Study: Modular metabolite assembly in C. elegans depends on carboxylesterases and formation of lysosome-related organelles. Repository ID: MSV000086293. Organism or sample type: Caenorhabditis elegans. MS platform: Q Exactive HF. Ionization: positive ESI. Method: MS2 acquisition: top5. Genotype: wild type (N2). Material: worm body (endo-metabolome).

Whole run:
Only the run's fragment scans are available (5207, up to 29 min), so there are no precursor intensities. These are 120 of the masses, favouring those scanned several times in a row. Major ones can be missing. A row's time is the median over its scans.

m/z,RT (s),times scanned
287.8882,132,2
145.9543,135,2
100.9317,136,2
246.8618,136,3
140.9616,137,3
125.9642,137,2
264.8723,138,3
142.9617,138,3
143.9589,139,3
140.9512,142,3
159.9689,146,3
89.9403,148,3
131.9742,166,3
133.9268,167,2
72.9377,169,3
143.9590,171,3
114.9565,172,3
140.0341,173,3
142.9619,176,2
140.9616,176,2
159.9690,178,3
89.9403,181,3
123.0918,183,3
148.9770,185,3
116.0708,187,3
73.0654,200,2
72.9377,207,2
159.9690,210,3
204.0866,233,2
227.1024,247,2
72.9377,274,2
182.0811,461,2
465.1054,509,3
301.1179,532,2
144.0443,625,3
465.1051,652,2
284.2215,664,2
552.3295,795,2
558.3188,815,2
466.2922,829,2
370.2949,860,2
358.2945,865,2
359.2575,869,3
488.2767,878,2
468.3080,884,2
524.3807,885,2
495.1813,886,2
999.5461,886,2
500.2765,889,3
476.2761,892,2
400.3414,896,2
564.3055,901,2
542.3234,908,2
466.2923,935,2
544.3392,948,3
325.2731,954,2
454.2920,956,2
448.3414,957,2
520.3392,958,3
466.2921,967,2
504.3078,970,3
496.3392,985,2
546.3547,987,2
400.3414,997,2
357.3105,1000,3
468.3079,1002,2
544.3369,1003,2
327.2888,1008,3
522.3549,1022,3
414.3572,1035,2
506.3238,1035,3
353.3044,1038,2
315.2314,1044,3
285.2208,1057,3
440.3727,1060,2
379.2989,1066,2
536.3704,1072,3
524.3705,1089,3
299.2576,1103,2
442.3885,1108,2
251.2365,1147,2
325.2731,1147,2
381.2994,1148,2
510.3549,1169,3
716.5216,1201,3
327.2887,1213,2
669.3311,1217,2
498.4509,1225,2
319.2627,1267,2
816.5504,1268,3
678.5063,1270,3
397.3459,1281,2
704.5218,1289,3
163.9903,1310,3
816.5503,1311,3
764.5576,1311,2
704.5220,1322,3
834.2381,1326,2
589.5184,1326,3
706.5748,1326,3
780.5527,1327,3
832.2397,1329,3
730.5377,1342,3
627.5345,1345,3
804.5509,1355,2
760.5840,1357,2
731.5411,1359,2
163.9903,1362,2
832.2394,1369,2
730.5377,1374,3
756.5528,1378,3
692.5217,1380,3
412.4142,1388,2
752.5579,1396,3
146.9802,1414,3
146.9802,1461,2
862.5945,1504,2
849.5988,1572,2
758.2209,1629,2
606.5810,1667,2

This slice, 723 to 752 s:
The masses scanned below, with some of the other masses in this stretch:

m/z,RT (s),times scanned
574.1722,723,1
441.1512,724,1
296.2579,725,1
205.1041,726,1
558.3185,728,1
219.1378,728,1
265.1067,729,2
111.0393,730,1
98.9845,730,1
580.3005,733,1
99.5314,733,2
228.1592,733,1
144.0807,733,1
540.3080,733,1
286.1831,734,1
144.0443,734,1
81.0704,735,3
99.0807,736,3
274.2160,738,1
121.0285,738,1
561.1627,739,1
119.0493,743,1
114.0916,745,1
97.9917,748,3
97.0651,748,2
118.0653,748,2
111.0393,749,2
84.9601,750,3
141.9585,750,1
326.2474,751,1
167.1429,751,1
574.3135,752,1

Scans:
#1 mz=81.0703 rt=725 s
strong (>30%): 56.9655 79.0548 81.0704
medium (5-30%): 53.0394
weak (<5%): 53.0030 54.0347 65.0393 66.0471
Mass differences fit C2H4 to 53.0394. Small ions: 79.0548 C6H7+. No formula scored well. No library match.

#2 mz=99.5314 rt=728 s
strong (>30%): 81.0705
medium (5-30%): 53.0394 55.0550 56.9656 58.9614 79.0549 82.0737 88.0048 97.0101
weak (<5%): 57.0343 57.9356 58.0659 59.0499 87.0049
No formula scored well. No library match.

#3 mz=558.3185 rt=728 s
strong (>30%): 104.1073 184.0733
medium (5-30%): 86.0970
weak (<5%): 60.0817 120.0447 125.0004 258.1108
Tentatively the lipid LPC 20:5;O (C28H48NO8P, [M+H]+). Estimated probability 0.67.
Assigned peaks: 60.0817 C3H10N+; 86.0970 C5H12N+; 104.1073 C5H14NO+; 184.0733 C5H15NO4P+

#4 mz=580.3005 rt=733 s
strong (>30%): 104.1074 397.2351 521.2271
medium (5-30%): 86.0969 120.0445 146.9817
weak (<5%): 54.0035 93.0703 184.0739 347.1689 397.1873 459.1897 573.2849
Appears at about the same time as scan 3, and the two masses fit one molecule, C28H48NO8P, as [M+H]+ there and [M+Na]+ here. That would make the ion C28H48NNaO8P+.
Assigned peaks: 86.0969 C5H12N+; 104.1074 C5H14NO+; 120.0445 C7H6NO+; 146.9817 C2H5NaO4P+

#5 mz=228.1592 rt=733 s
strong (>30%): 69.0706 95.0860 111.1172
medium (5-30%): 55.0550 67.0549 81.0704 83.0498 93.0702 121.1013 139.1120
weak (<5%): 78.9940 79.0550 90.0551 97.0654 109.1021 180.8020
The ion is C12H22NO3+. Estimated probability 1.00.
Assigned peaks: 55.0550 C4H7+; 67.0549 C5H7+; 69.0706 C5H9+; 79.0550 C6H7+; 81.0704 C6H9+; 83.0498 C5H7O+; 90.0551 C3H8NO2+; 93.0702 C7H9+; 95.0860 C7H11+; 97.0654 C6H9O+; 111.1172 C8H15+; 121.1013 C9H13+; 139.1120 C9H15O+ (C3H7NO2 lost)

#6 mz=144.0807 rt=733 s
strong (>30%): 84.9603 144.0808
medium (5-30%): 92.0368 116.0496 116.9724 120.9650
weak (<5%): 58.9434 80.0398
Best ion formula, uncertain: C10H10N+.

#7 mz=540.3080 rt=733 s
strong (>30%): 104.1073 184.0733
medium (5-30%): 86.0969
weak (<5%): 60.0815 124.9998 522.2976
Best ion formula, uncertain: C26H48NNaO7P+. Estimated probability 0.63.
Assigned peaks: 86.0969 C5H12N+; 104.1073 C5H14NO+

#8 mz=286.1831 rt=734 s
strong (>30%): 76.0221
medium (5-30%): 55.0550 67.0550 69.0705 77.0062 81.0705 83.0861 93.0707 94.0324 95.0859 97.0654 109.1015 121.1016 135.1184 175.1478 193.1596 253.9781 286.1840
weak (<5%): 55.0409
The ion is C15H28NO2S+. Estimated probability 0.98.
Assigned peaks: 55.0550 C4H7+; 67.0550 C5H7+; 69.0705 C5H9+; 76.0221 C2H6NS+; 77.0062 C2H5OS+; 81.0705 C6H9+; 83.0861 C6H11+; 93.0707 C7H9+; 94.0324 C2H8NOS+; 95.0859 C7H11+; 97.0654 C6H9O+; 109.1015 C8H13+; 121.1016 C9H13+; 175.1478 C13H19+; 193.1596 C13H21O+ (C2H7NOS lost); 286.1840 precursor

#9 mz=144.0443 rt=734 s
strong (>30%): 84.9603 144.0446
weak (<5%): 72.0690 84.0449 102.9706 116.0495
The ion is C9H6NO+. This ion alone may not settle the call.

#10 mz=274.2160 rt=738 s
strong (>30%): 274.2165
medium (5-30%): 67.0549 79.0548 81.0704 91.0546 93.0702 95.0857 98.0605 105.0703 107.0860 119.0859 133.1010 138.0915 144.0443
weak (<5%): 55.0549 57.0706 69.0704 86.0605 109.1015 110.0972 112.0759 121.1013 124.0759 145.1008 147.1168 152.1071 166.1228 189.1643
The ion is C18H28NO+. Estimated probability 0.91.
Assigned peaks: 55.0549 C4H7+; 57.0706 C4H9+; 67.0549 C5H7+; 69.0704 C5H9+; 79.0548 C6H7+; 81.0704 C6H9+; 86.0605 C4H8NO+; 91.0546 C7H7+; 93.0702 C7H9+; 95.0857 C7H11+; 98.0605 C5H8NO+; 105.0703 C8H9+; 107.0860 C8H11+; 109.1015 C8H13+; 110.0972 C7H12N+; 112.0759 C6H10NO+; 119.0859 C9H11+; 121.1013 C9H13+; 124.0759 C7H10NO+; 133.1010 C10H13+; 138.0915 C8H12NO+; 145.1008 C11H13+; 147.1168 C11H15+; 152.1071 C9H14NO+; 166.1228 C10H16NO+; 189.1643 C14H21+ (C4H7NO lost); 274.2165 precursor

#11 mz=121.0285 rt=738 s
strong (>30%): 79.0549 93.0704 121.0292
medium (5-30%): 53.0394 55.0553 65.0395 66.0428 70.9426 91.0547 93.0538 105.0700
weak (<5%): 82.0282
The ion is C7H5O2+.

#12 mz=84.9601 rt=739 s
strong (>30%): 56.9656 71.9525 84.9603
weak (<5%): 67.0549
Reads as inorganic or metal-containing ion. Estimated probability 0.80.

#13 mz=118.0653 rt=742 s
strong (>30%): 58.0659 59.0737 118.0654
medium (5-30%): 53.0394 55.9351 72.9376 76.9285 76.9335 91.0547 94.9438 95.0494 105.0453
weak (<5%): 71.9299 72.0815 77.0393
The ion is C8H8N+.

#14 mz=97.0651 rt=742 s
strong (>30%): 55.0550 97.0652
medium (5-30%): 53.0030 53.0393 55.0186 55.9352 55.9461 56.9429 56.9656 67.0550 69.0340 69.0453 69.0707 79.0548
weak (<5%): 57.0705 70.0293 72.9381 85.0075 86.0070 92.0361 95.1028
Best ion formula, uncertain: C6H9O+. Estimated probability 0.81.
Assigned peaks: 53.0030 C3HO+ (C3H8 lost); 53.0393 C4H5+ (C2H4O lost); 55.0186 C3H3O+ (C3H6 lost); 55.0550 C4H7+ (C2H2O lost); 67.0550 C5H7+ (CH2O lost); 69.0340 C4H5O+ (C2H4 lost); 69.0707 C5H9+ (CO lost); 79.0548 C6H7+ (H2O lost); 97.0652 precursor

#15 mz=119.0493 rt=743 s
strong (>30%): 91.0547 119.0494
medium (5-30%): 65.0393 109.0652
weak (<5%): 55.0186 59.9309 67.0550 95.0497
The ion is C8H7O+. Estimated probability 1.00.
Assigned peaks: 65.0393 C5H5+ (C3H2O lost); 91.0547 C7H7+ (CO lost); 119.0494 precursor

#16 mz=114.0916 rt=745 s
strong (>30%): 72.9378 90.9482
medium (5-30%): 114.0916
Best ion formula, uncertain: C6H12NO+. The call may need more than this one scan. Some main peaks are unassigned, so the spectrum may be mixed.

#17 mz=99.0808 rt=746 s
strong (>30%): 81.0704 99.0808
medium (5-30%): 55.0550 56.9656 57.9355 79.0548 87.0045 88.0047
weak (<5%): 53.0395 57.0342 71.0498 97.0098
Likely formula C6H10O ([M+H]+, ion C6H11O+). Estimated probability 0.79.
Assigned peaks: 53.0395 C4H5+ (C2H6O lost); 55.0550 C4H7+ (C2H4O lost); 81.0704 C6H9+ (H2O lost); 99.0808 precursor
Possible structures for C6H10O [M+H]+ (probability): 10% Cyclohexanone, O=C1CCCCC1; 90% none of these

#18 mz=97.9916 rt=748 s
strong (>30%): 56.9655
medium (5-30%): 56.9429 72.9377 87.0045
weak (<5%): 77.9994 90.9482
Reads as inorganic or metal-containing ion. Estimated probability 0.80.

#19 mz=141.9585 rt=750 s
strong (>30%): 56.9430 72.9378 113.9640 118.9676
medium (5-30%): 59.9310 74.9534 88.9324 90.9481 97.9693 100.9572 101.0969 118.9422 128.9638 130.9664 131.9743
Reads as inorganic or metal-containing ion. Estimated probability 0.80.

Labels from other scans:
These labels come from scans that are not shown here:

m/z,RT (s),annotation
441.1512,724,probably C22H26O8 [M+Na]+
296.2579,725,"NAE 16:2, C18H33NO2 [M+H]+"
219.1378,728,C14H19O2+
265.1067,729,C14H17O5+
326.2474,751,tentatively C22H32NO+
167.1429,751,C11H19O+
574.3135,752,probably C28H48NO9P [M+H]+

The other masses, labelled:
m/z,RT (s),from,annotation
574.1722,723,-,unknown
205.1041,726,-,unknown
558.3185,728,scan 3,"tentatively LPC 20:5;O, C28H48NO8P [M+H]+"
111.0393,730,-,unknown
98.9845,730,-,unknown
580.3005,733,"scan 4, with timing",probably [M+Na]+ of the molecule that gives 558.3185 (tentatively LPC 20:5;O)
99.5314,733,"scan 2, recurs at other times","unknown (perhaps background, or a peak's tail)"
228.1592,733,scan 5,C12H22NO3+
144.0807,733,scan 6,tentatively C10H10N+
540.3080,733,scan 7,tentatively C26H48NNaO7P+
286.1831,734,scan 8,C15H28NO2S+
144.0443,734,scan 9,probably C9H6NO+
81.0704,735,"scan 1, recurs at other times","unknown (perhaps background, or a peak's tail)"
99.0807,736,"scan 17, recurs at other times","probably C6H10O [M+H]+ (perhaps background, or a peak's tail)"
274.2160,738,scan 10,C18H28NO+
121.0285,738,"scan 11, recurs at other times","probably C7H5O2+ (perhaps background, or a peak's tail)"
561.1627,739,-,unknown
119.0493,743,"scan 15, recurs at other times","C8H7O+ (perhaps background, or a peak's tail)"
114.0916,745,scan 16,tentatively C6H12NO+ (the spectrum may be mixed)
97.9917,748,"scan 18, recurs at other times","probably an inorganic or metal-containing ion (perhaps background, or a peak's tail)"
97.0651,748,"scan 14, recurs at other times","tentatively C6H9O+ (perhaps background, or a peak's tail)"
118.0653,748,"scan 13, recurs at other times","probably C8H8N+ (perhaps background, or a peak's tail)"
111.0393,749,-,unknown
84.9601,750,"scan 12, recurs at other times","probably an inorganic or metal-containing ion (perhaps background, or a peak's tail)"
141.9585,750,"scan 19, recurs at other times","probably an inorganic or metal-containing ion (perhaps background, or a peak's tail)"

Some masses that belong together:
- At 728 s, 2 masses probably come from one molecule, tentatively LPC 20:5;O (C28H48NO8P): 558.3185 [M+H]+ and 580.3005 [M+Na]+.